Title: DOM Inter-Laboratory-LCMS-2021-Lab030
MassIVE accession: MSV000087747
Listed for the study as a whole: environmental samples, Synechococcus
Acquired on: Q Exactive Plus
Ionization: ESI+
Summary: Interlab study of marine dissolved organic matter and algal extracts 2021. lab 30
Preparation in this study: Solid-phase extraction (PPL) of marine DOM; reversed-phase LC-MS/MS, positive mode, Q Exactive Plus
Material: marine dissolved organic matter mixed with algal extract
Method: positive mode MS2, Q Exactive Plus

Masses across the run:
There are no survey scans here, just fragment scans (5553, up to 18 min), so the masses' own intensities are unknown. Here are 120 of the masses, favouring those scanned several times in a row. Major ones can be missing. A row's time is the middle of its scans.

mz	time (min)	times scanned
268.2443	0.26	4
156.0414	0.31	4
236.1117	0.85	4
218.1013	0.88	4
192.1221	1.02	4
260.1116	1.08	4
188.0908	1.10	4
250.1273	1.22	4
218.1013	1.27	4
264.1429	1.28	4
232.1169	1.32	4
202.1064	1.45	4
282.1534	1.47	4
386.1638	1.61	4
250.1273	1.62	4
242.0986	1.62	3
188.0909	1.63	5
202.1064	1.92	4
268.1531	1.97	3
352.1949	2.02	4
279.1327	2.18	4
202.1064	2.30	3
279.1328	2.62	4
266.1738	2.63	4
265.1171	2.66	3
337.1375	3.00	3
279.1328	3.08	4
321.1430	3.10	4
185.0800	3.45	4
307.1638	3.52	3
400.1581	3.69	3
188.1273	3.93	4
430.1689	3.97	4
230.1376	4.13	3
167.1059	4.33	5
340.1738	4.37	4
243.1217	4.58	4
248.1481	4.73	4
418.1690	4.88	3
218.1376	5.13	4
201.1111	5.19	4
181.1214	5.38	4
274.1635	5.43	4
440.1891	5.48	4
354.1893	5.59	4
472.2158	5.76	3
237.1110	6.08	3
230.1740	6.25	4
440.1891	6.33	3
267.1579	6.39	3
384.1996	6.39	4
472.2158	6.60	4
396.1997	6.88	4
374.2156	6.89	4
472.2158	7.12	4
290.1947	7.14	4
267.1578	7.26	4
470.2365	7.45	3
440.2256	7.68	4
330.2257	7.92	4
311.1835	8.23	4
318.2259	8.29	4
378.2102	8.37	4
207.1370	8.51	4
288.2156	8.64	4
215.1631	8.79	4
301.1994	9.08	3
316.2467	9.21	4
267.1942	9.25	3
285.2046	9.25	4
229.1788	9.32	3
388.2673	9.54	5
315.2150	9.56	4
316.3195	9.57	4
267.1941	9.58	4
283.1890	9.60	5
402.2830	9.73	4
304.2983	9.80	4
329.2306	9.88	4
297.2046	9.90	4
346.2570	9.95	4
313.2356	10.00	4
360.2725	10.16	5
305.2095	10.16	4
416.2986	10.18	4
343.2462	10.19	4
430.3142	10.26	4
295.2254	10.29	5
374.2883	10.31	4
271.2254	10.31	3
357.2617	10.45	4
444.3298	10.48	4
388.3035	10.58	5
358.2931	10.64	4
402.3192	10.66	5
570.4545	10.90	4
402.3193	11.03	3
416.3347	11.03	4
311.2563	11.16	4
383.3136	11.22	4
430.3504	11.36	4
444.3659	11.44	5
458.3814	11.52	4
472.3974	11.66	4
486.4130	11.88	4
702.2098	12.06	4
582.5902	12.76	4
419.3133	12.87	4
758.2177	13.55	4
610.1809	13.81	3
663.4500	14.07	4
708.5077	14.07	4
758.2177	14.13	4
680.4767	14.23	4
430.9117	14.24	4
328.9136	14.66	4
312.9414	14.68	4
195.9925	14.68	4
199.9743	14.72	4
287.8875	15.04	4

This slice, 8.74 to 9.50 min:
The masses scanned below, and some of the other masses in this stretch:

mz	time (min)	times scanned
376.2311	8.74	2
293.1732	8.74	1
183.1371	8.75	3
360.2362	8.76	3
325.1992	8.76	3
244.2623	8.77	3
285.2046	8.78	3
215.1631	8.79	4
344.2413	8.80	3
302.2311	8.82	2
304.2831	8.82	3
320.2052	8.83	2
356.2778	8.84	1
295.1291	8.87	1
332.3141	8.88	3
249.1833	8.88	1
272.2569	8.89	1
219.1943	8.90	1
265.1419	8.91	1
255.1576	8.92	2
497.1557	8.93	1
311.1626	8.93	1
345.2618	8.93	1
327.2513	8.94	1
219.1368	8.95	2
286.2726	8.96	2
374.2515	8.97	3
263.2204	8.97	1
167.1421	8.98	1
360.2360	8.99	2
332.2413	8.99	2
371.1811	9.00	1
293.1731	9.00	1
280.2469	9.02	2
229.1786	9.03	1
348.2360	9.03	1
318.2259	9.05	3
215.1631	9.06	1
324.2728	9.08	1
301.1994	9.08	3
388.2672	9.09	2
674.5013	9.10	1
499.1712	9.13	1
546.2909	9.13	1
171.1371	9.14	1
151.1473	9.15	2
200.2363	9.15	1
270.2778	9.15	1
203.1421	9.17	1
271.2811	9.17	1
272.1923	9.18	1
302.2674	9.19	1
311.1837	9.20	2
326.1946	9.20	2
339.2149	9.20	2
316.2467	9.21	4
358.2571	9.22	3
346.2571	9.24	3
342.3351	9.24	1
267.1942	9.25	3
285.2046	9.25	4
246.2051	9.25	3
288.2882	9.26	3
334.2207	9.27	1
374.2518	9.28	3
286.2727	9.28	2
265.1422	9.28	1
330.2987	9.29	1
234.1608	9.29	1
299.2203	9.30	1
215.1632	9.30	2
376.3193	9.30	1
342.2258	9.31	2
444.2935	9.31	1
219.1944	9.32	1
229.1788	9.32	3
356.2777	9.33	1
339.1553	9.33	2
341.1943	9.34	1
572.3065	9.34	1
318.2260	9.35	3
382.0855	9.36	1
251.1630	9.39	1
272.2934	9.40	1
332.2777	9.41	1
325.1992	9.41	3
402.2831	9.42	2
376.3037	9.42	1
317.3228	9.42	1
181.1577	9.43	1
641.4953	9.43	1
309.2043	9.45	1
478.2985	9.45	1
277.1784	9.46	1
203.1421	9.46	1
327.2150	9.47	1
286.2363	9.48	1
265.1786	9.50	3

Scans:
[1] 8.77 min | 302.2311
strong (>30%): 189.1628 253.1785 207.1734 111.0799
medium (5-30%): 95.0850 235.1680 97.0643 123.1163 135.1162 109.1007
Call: Composition C16H32NO4+; not identified further. Estimated probability 1.00.
Peak formulas, by exact mass:
95.0850 C7H11+
97.0643 C6H9O+
109.1007 C8H13+ loss of C8H19NO4
111.0799 C7H11O+ loss of C9H21NO3
123.1163 C9H15+ loss of C7H17NO4
135.1162 C10H15+
189.1628 C14H21+
207.1734 C14H23O+
235.1680 C15H23O2+
253.1785 C15H25O3+

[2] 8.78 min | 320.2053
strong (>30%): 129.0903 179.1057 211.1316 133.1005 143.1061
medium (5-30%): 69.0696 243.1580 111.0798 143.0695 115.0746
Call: C15H30NO6+; most likely C15H26O6 as [M+NH4]+. No structure assigned. Estimated probability 0.87.
Peak formulas, by exact mass:
69.0696 C5H9+
111.0798 C7H11O+
115.0746 C6H11O2+
129.0903 C7H13O2+ loss of C8H17NO4
133.1005 C10H13+
143.0695 C7H11O3+ loss of C8H19NO3
143.1061 C8H15O2+ loss of C7H15NO4
211.1316 C12H19O3+
243.1580 C13H23O4+ loss of C2H7NO2

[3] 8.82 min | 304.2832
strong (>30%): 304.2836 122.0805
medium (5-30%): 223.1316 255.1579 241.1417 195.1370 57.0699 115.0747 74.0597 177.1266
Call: Tentative composition C17H38NO3+.

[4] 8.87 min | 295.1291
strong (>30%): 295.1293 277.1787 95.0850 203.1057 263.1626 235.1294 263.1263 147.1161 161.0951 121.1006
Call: C14H24KO4+; most likely C14H24O4 as [M+K]+. No structure assigned. This ion alone may not settle the call. Estimated probability 0.87.
Peak formulas, by exact mass:
95.0850 C7H11+
121.1006 C9H13+ loss of C5H11KO4
147.1161 C11H15+
161.0951 C11H13O+
295.1293 precursor

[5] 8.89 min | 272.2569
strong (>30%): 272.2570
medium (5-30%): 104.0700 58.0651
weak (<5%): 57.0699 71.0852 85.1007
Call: Likely 2-(Dodecyldimethylammonio)acetate, CCCCCCCCCCCC[N+](C)(C)CC(=O)[O-] or a close isomer (C16H33NO2, [M+H]+). Estimated probability 0.82. Class: Carboxylic acids and derivatives.
Peak formulas, by exact mass:
57.0699 C4H9+
58.0651 C3H8N+
71.0852 C5H11+
85.1007 C6H13+ loss of C10H21NO2
104.0700 C4H10NO2+ loss of C12H24
272.2570 precursor

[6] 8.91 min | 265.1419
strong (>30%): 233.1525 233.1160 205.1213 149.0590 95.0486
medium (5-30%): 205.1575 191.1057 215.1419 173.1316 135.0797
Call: C15H21O4+; most likely C15H20O4 as [M+H]+. No structure assigned. Estimated probability 0.96.
Peak formulas, by exact mass:
95.0486 C6H7O+ loss of C9H14O3
135.0797 C9H11O+ loss of C6H10O3
149.0590 C9H9O2+ loss of C6H12O2
173.1316 C13H17+ loss of C2H4O4
191.1057 C12H15O2+ loss of C3H6O2
205.1213 C13H17O2+ loss of C2H4O2
233.1160 C14H17O3+ loss of CH4O

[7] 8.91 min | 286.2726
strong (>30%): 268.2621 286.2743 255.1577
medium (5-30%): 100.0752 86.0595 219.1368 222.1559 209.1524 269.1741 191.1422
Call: Losses from the precursor: H2O to 268.2621. Small ions: 100.0752 C5H10NO+, 86.0595 C4H8NO+.

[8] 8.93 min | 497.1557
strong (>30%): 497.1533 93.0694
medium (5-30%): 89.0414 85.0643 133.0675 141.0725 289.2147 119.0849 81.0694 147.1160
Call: Small ions: 147.1160 C11H15+, 119.0849 C9H11+, 93.0694 C7H9+, 85.0643 C5H9O+, 81.0694 C6H9+. Tentative formulas, best first: C22H29N2O9S+ 0.13.

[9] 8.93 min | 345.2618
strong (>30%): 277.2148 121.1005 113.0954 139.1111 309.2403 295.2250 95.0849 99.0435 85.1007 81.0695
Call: A weak lead: FA 18:1;O3 methyl ester, C19H36O5, [M+H]+. Estimated probability 0.52.
Peak formulas, by exact mass:
81.0695 C6H9+
85.1007 C6H13+
95.0849 C7H11+
99.0435 C5H7O2+
113.0954 C7H13O+
121.1005 C9H13+
139.1111 C9H15O+
277.2148 C18H29O2+
295.2250 C18H31O3+
309.2403 C19H33O3+ loss of 2 H2O

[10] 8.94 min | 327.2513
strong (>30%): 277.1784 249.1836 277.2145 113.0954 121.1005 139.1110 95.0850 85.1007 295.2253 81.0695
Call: C19H35O4+; most likely C19H34O4 as [M+H]+. No structure assigned. Estimated probability 0.92.
Peak formulas, by exact mass:
81.0695 C6H9+
85.1007 C6H13+
95.0850 C7H11+
113.0954 C7H13O+
121.1005 C9H13+
139.1110 C9H15O+ loss of C10H20O3
249.1836 C16H25O2+
277.2145 C18H29O2+
295.2253 C18H31O3+ loss of CH4O

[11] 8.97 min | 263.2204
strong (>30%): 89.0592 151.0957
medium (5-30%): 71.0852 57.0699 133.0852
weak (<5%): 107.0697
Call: [M+H]+ of C14H30O4; best candidate, uncertain: 2-[2-(2-octoxyethoxy)ethoxy]ethanol, CCCCCCCCOCCOCCOCCO. Estimated probability 0.70. Class: Organooxygen compounds.
Candidates for C14H30O4 [M+H]+, with the chance of each:
2-[2-(2-octoxyethoxy)ethoxy]ethanol, CCCCCCCCOCCOCCOCCO 70%
2-[2-[2-(2-ethylhexoxy)ethoxy]ethoxy]ethanol, CCCCC(CC)COCCOCCOCCO 4%
something else 26%
Peak formulas, by exact mass:
57.0699 C4H9+
71.0852 C5H11+ loss of C9H20O4
107.0697 C4H11O3+ loss of C10H20O
151.0957 C6H15O4+ loss of C8H16

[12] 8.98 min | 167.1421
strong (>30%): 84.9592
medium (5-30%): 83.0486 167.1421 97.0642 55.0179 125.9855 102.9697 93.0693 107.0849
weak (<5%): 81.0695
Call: Composition C11H19O+; not identified further. Much of the strong signal is not assigned to this ion.

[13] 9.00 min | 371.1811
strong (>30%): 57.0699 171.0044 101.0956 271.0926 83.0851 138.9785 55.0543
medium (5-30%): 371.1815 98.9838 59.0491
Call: C15H32O8P+; most likely C15H31O8P as [M+H]+. No structure assigned. Estimated probability 0.82.
Candidates for C15H31O8P [M+H]+, with the chance of each:
CCCCOCCOP(=O)(OCCOCCCC)OCC(=O)OC (in silico) 13%
something else 87%
Peak formulas, by exact mass:
55.0543 C4H7+
57.0699 C4H9+
59.0491 C3H7O+
83.0851 C6H11+
98.9838 H4O4P+
101.0956 C6H13O+
138.9785 C2H4O5P+
171.0044 C3H8O6P+
271.0926 C9H20O7P+ loss of C6H12O
371.1815 precursor

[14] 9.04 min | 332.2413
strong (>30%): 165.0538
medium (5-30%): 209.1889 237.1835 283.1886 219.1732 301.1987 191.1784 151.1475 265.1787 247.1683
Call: Tentative composition C17H34NO5+. Estimated probability 0.84.
Peak formulas, by exact mass:
151.1475 C11H19+ loss of C6H15NO5
165.0538 C9H9O3+
191.1784 C14H23+
209.1889 C14H25O+ loss of C3H9NO4
219.1732 C15H23O+
237.1835 C15H25O2+
247.1683 C16H23O2+
265.1787 C16H25O3+
283.1886 C16H27O4+
301.1987 C16H29O5+ loss of CH5N

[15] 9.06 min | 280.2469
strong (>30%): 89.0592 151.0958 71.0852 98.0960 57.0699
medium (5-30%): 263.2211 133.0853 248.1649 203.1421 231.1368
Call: Appears at about the same time as scan 11, and together they fit one molecule, C14H30O4, as [M+H]+ there and [M+NH4]+ here. The ion is then C14H34NO4+.
Peak formulas, by exact mass:
57.0699 C4H9+
71.0852 C5H11+
151.0958 C6H15O4+ loss of C8H19N
263.2211 C14H31O4+ loss of NH3

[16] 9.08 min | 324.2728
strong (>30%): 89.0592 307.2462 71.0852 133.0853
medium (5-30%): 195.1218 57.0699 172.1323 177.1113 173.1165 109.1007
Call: [M+NH4]+ of C16H34O5; best candidate, uncertain: CCCCCCCCOCCOCCOCCOCCO. Estimated probability 0.63.
Candidates for C16H34O5 [M+NH4]+, with the chance of each:
CCCCCCCCOCCOCCOCCOCCO 63%
something else 37%
Peak formulas, by exact mass:
57.0699 C4H9+
71.0852 C5H11+
89.0592 C4H9O2+
109.1007 C8H13+
133.0853 C6H13O3+
172.1323 C9H18NO2+
173.1165 C9H17O3+
177.1113 C8H17O4+
195.1218 C8H19O5+ loss of C8H19N
307.2462 C16H35O5+ loss of NH3

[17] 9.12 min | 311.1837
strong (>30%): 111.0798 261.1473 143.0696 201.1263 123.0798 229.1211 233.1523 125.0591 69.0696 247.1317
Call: C17H27O5+; most likely C17H26O5 as [M+H]+. No structure assigned. Estimated probability 0.81.
Peak formulas, by exact mass:
69.0696 C5H9+
111.0798 C7H11O+
123.0798 C8H11O+ loss of C9H16O4
125.0591 C7H9O2+ loss of C10H18O3
143.0696 C7H11O3+ loss of C10H16O2
201.1263 C14H17O+
229.1211 C15H17O2+
233.1523 C15H21O2+ loss of C2H6O3
247.1317 C15H19O3+
261.1473 C16H21O3+

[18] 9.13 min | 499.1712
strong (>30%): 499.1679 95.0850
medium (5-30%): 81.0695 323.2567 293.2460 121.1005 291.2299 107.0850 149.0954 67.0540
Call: Small ions: 149.0954 C10H13O+, 121.1005 C9H13+, 107.0850 C8H11+, 95.0850 C7H11+, 81.0695 C6H9+, 67.0540 C5H7+.

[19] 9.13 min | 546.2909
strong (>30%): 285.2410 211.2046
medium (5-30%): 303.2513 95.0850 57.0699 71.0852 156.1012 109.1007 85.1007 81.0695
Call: A weak lead: SQMG 14:0, C23H44O11S, [M+NH4]+. Estimated probability 0.66.
Peak formulas, by exact mass:
57.0699 C4H9+
71.0852 C5H11+
81.0695 C6H9+
85.1007 C6H13+
95.0850 C7H11+
109.1007 C8H13+
156.1012 C8H14NO2+
211.2046 C14H27O+
285.2410 C17H33O3+
303.2513 C17H35O4+

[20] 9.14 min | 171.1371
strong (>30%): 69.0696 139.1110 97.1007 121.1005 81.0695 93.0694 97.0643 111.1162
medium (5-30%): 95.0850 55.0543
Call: A weak lead: FA 9:1 methyl ester, C10H18O2, [M+H]+. Estimated probability 0.52.
Peak formulas, by exact mass:
55.0543 C4H7+ loss of C6H12O2
69.0696 C5H9+ loss of C5H10O2
81.0695 C6H9+ loss of C4H10O2
93.0694 C7H9+
95.0850 C7H11+ loss of C3H8O2
97.0643 C6H9O+ loss of C4H10O
97.1007 C7H13+ loss of C3H6O2
111.1162 C8H15+ loss of C2H4O2
121.1005 C9H13+
139.1110 C9H15O+ loss of CH4O

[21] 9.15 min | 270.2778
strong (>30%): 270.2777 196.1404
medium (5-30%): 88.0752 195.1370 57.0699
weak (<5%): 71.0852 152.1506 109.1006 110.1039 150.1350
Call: C17H36NO+; most likely C17H35NO as [M+H]+. No structure assigned.

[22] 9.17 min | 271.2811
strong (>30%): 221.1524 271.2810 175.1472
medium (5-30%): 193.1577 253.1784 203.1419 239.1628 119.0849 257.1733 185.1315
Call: Tentative composition C17H36NO+. What was isolated is the M+1 isotope of that ion.

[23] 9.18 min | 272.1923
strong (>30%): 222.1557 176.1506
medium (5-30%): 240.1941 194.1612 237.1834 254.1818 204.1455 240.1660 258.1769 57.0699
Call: Composition C15H27O4+; not identified further. What was isolated is the M+1 isotope of that ion.

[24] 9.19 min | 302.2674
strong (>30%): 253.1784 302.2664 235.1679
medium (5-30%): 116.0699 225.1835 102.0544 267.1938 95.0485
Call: Tentative composition C17H36NO3+. Much of the strong signal is not assigned to this ion.

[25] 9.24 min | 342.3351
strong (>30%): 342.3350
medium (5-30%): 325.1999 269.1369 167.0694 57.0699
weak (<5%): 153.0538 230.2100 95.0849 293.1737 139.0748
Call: Small ions: 139.0748 C8H11O2+, 95.0849 C7H11+, 57.0699 C4H9+.

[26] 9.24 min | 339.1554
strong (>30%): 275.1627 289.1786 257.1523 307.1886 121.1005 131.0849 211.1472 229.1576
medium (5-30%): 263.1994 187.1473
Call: C16H28KO5+; most likely C16H28O5 as [M+K]+. No structure assigned. This ion alone may not settle the call. Estimated probability 0.77.
Peak formulas, by exact mass:
121.1005 C9H13+
131.0849 C10H11+
187.1473 C14H19+
229.1576 C16H21O+

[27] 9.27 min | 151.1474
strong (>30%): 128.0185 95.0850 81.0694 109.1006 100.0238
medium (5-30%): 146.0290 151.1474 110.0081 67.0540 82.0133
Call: Composition C11H19+; not identified further.

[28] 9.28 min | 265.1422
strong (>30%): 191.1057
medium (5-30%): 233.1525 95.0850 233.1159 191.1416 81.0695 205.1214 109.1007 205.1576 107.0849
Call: C15H21O4+; most likely C15H20O4 as [M+H]+. No structure assigned. Estimated probability 0.86.
Peak formulas, by exact mass:
81.0695 C6H9+ loss of C9H12O4
95.0850 C7H11+ loss of C8H10O4
107.0849 C8H11+ loss of C7H10O4
109.1007 C8H13+ loss of C7H8O4
191.1057 C12H15O2+ loss of C3H6O2
191.1416 C13H19O+ loss of C2H2O3
205.1214 C13H17O2+ loss of C2H4O2
233.1159 C14H17O3+ loss of CH4O

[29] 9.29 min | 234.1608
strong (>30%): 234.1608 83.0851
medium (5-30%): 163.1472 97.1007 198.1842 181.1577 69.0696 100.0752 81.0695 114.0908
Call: [M+H]+ of C12H24ClNO; a weak lead is 12-chlorododecanamide, NC(=O)CCCCCCCCCCCCl or something close to it. Estimated probability 0.66.
Peak formulas, by exact mass:
69.0696 C5H9+ loss of C7H16ClNO
81.0695 C6H9+
83.0851 C6H11+ loss of C6H14ClNO
97.1007 C7H13+ loss of C5H12ClNO
100.0752 C5H10NO+ loss of C7H15Cl
114.0908 C6H12NO+ loss of C6H13Cl
198.1842 C12H24NO+ loss of HCl
234.1608 precursor

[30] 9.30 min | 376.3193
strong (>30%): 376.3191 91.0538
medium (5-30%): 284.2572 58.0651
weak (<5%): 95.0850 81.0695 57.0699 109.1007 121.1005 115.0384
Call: C24H42NO2+; most likely C24H42NO2 as [M]+. No structure assigned. Estimated probability 0.87.
Peak formulas, by exact mass:
57.0699 C4H9+
58.0651 C3H8N+
81.0695 C6H9+
91.0538 C7H7+
95.0850 C7H11+
109.1007 C8H13+
121.1005 C9H13+
284.2572 C17H34NO2+ loss of C7H8
376.3191 precursor

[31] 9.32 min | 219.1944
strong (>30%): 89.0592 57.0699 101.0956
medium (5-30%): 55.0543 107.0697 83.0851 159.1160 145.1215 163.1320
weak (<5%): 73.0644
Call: Likely 1-[2-(2-butoxyethoxy)ethoxy]butane, CCCCOCCOCCOCCCC (C12H26O3, [M+H]+). Estimated probability 0.71. Class: Organooxygen compounds.
Candidates for C12H26O3 [M+H]+, with the chance of each:
1-[2-(2-butoxyethoxy)ethoxy]butane, CCCCOCCOCCOCCCC 71%
something else 29%
Peak formulas, by exact mass:
55.0543 C4H7+
57.0699 C4H9+ loss of C8H18O3
73.0644 C4H9O+ loss of C8H18O2
83.0851 C6H11+
101.0956 C6H13O+ loss of C6H14O2
107.0697 C4H11O3+ loss of C8H16
145.1215 C8H17O2+ loss of C4H10O
163.1320 C8H19O3+ loss of C4H8

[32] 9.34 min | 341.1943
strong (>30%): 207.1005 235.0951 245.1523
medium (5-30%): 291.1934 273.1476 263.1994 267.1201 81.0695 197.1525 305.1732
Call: C18H29O6+; most likely C18H28O6 as [M+H]+. No structure assigned. Estimated probability 0.85.
Peak formulas, by exact mass:
81.0695 C6H9+
197.1525 C12H21O2+ loss of C6H8O4
207.1005 C12H15O3+ loss of C6H14O3
245.1523 C16H21O2+
263.1994 C17H27O2+ loss of CH2O4
273.1476 C17H21O3+
305.1732 C18H25O4+ loss of 2 H2O

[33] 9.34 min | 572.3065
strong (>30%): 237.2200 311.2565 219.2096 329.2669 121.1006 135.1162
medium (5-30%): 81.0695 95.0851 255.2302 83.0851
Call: Probably SQMG 16:1, C25H46O11S, as [M+NH4]+. Estimated probability 0.78.
Peak formulas, by exact mass:
81.0695 C6H9+
83.0851 C6H11+
95.0851 C7H11+
121.1006 C9H13+
135.1162 C10H15+
219.2096 C16H27+
237.2200 C16H29O+
255.2302 C16H31O2+
311.2565 C19H35O3+
329.2669 C19H37O4+

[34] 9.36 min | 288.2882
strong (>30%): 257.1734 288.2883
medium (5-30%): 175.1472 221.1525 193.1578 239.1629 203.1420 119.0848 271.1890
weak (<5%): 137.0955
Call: C17H38NO2+; most likely C17H34O2 as [M+NH4]+. No structure assigned. Much of the strong signal is not assigned to this ion.

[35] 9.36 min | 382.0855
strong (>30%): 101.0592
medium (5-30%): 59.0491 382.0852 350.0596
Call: Small ions: 101.0592 C5H9O2+, 59.0491 C3H7O+. Tentative formulas, best first: C18H21ClNO4S+ 0.26; C15H16N3O9+ 0.14.

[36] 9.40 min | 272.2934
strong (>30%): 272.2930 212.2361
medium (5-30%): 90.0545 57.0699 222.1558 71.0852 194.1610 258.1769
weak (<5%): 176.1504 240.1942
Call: C17H38NO+; most likely C17H37NO as [M+H]+. No structure assigned. Estimated probability 0.77.
Peak formulas, by exact mass:
57.0699 C4H9+
71.0852 C5H11+
212.2361 C14H30N+ loss of C3H8O
272.2930 precursor

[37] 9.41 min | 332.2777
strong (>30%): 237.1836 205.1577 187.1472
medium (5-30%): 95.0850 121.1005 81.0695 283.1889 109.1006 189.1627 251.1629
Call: C18H38NO4+; most likely C18H34O4 as [M+NH4]+. No structure assigned. Much of the strong signal is not assigned to this ion.

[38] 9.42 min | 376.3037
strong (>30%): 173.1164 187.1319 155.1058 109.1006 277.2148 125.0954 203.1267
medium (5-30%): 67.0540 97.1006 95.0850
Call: C20H42NO5+; most likely C20H38O5 as [M+NH4]+. No structure assigned. Estimated probability 0.86. Class: Fatty Acyls.
Peak formulas, by exact mass:
67.0540 C5H7+
95.0850 C7H11+
97.1006 C7H13+
109.1006 C8H13+
125.0954 C8H13O+
155.1058 C9H15O2+
173.1164 C9H17O3+
187.1319 C10H19O3+ loss of C10H23NO2
203.1267 C10H19O4+ loss of C10H23NO
277.2148 C18H29O2+

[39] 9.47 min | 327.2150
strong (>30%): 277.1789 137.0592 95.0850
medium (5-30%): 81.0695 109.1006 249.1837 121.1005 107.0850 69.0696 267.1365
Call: C18H31O5+; most likely C18H30O5 as [M+H]+. No structure assigned. Estimated probability 0.78.
Peak formulas, by exact mass:
69.0696 C5H9+
81.0695 C6H9+
95.0850 C7H11+
107.0850 C8H11+
109.1006 C8H13+
121.1005 C9H13+
137.0592 C8H9O2+ loss of C10H22O3
249.1837 C16H25O2+ loss of C2H6O3
277.1789 C17H25O3+

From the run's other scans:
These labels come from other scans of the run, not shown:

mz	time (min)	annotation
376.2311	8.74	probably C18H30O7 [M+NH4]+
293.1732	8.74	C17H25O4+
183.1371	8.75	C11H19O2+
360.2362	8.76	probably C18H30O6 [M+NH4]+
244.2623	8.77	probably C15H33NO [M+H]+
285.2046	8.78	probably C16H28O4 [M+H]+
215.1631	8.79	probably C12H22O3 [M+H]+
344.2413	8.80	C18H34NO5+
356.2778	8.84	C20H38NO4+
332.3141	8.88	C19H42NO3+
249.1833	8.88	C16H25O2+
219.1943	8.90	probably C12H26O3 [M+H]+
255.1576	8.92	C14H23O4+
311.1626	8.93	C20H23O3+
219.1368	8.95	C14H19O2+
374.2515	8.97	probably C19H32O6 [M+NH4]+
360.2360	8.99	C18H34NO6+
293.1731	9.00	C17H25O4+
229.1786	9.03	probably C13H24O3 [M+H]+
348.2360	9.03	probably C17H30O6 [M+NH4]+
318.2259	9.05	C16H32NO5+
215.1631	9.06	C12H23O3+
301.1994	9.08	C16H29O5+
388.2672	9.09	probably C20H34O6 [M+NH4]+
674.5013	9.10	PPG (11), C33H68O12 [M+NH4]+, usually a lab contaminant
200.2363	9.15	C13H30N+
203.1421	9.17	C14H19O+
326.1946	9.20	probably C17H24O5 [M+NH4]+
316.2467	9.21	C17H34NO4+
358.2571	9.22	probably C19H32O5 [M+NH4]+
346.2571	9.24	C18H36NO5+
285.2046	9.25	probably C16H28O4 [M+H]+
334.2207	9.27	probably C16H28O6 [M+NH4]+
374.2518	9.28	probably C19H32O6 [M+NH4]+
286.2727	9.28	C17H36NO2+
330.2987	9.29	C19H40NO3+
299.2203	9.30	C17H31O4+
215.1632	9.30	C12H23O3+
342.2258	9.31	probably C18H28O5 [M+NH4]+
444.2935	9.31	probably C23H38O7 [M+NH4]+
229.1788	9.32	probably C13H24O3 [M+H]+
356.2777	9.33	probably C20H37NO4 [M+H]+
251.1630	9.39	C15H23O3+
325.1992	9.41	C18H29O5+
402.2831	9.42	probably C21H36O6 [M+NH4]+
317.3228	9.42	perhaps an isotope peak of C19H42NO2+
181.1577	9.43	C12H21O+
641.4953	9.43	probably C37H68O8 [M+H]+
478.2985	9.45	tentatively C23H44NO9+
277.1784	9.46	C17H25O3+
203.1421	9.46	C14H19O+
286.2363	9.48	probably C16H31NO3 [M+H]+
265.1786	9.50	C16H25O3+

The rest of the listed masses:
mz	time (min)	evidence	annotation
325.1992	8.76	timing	probably [M+H-H2O]+ of the molecule that gives 360.2362 (C18H30O6)
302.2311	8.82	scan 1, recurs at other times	C16H32NO4+ (perhaps background, or a peak's tail)
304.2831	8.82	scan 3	tentatively C17H38NO3+
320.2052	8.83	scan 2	probably C15H26O6 [M+NH4]+
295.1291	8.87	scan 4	probably C14H24O4 [M+K]+
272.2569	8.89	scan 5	likely 2-(Dodecyldimethylammonio)acetate or an isomer, C16H33NO2 [M+H]+, usually a lab contaminant
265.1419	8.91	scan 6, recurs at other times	probably C15H20O4 [M+H]+ (perhaps background, or a peak's tail)
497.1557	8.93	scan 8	unknown
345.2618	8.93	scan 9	tentatively FA 18:1;O3 methyl ester, C19H36O5 [M+H]+
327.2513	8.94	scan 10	probably C19H34O4 [M+H]+
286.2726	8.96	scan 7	unknown
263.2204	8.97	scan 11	tentatively 2-[2-(2-octoxyethoxy)ethoxy]ethanol, C14H30O4 [M+H]+, usually a lab contaminant
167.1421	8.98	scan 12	probably C11H19O+ (the spectrum may be mixed)
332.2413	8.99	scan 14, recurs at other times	tentatively C17H34NO5+ (perhaps background, or a peak's tail)
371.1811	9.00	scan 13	probably C15H31O8P [M+H]+
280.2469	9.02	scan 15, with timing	probably [M+NH4]+ of the molecule that gives 263.2204 (tentatively 2-[2-(2-octoxyethoxy)ethoxy]ethanol), usually a lab contaminant
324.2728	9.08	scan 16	tentatively CCCCCCCCOCCOCCOCCOCCO, C16H34O5 [M+NH4]+, usually a lab contaminant
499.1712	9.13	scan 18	unknown
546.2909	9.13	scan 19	tentatively SQMG 14:0, C23H44O11S [M+NH4]+
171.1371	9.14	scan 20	tentatively FA 9:1 methyl ester, C10H18O2 [M+H]+
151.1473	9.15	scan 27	probably C11H19+
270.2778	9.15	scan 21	probably C17H35NO [M+H]+
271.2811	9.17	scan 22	perhaps an isotope peak of C17H36NO+
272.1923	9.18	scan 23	perhaps an isotope peak of C15H27O4+
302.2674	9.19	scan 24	tentatively C17H36NO3+ (the spectrum may be mixed)
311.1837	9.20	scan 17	probably C17H26O5 [M+H]+
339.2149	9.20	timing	probably [M+H-H2O]+ of the molecule that gives 374.2518 (C19H32O6)
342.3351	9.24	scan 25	unknown
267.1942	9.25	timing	probably [M+H-H2O]+ of the molecule that gives 285.2046 (C16H28O4)
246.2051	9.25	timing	probably [M+NH4]+ of the molecule that gives 229.1788 (C13H24O3)
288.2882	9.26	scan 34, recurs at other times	probably C17H34O2 [M+NH4]+ (the spectrum may be mixed) (perhaps background, or a peak's tail)
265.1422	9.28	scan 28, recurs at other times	probably C15H20O4 [M+H]+ (perhaps background, or a peak's tail)
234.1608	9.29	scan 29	tentatively 12-chlorododecanamide or an isomer, C12H24ClNO [M+H]+
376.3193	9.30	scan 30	probably C24H42NO2 [M]+
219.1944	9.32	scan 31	likely 1-[2-(2-butoxyethoxy)ethoxy]butane, C12H26O3 [M+H]+, usually a lab contaminant
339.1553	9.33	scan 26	probably C16H28O5 [M+K]+
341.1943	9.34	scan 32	probably C18H28O6 [M+H]+
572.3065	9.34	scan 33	likely SQMG 16:1, C25H46O11S [M+NH4]+
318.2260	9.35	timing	probably [M+NH4]+ of the molecule that gives 339.1553 (C16H28O5)
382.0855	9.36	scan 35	unknown
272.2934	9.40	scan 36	probably C17H37NO [M+H]+
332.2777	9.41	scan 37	probably C18H34O4 [M+NH4]+ (the spectrum may be mixed)
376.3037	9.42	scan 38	probably C20H38O5 [M+NH4]+
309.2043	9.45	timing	probably [M+H-H2O]+ of the molecule that gives 327.2150 (C18H30O5)
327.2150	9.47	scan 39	probably C18H30O5 [M+H]+

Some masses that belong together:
- At 8.76 min, 2 masses probably come from one molecule, C18H30O6: 360.2362 [M+NH4]+ and 325.1992 [M+H-H2O]+.
- At 8.97 min, 2 masses probably come from one molecule, tentatively 2-[2-(2-octoxyethoxy)ethoxy]ethanol (C14H30O4), usually a lab contaminant: 263.2204 [M+H]+ and 280.2469 [M+NH4]+.
- At 9.25 min, 2 masses probably come from one molecule, C16H28O4: 285.2046 [M+H]+ and 267.1942 [M+H-H2O]+.
- At 9.28 min, 2 masses probably come from one molecule, C19H32O6: 374.2518 [M+NH4]+ and 339.2149 [M+H-H2O]+.
- At 9.32 min, 2 masses probably come from one molecule, C13H24O3: 229.1788 [M+H]+ and 246.2051 [M+NH4]+.
- At 9.33 min, 2 masses probably come from one molecule, C16H28O5: 339.1553 [M+K]+ and 318.2260 [M+NH4]+.
- At 9.47 min, 2 masses probably come from one molecule, C18H30O5: 327.2150 [M+H]+ and 309.2043 [M+H-H2O]+.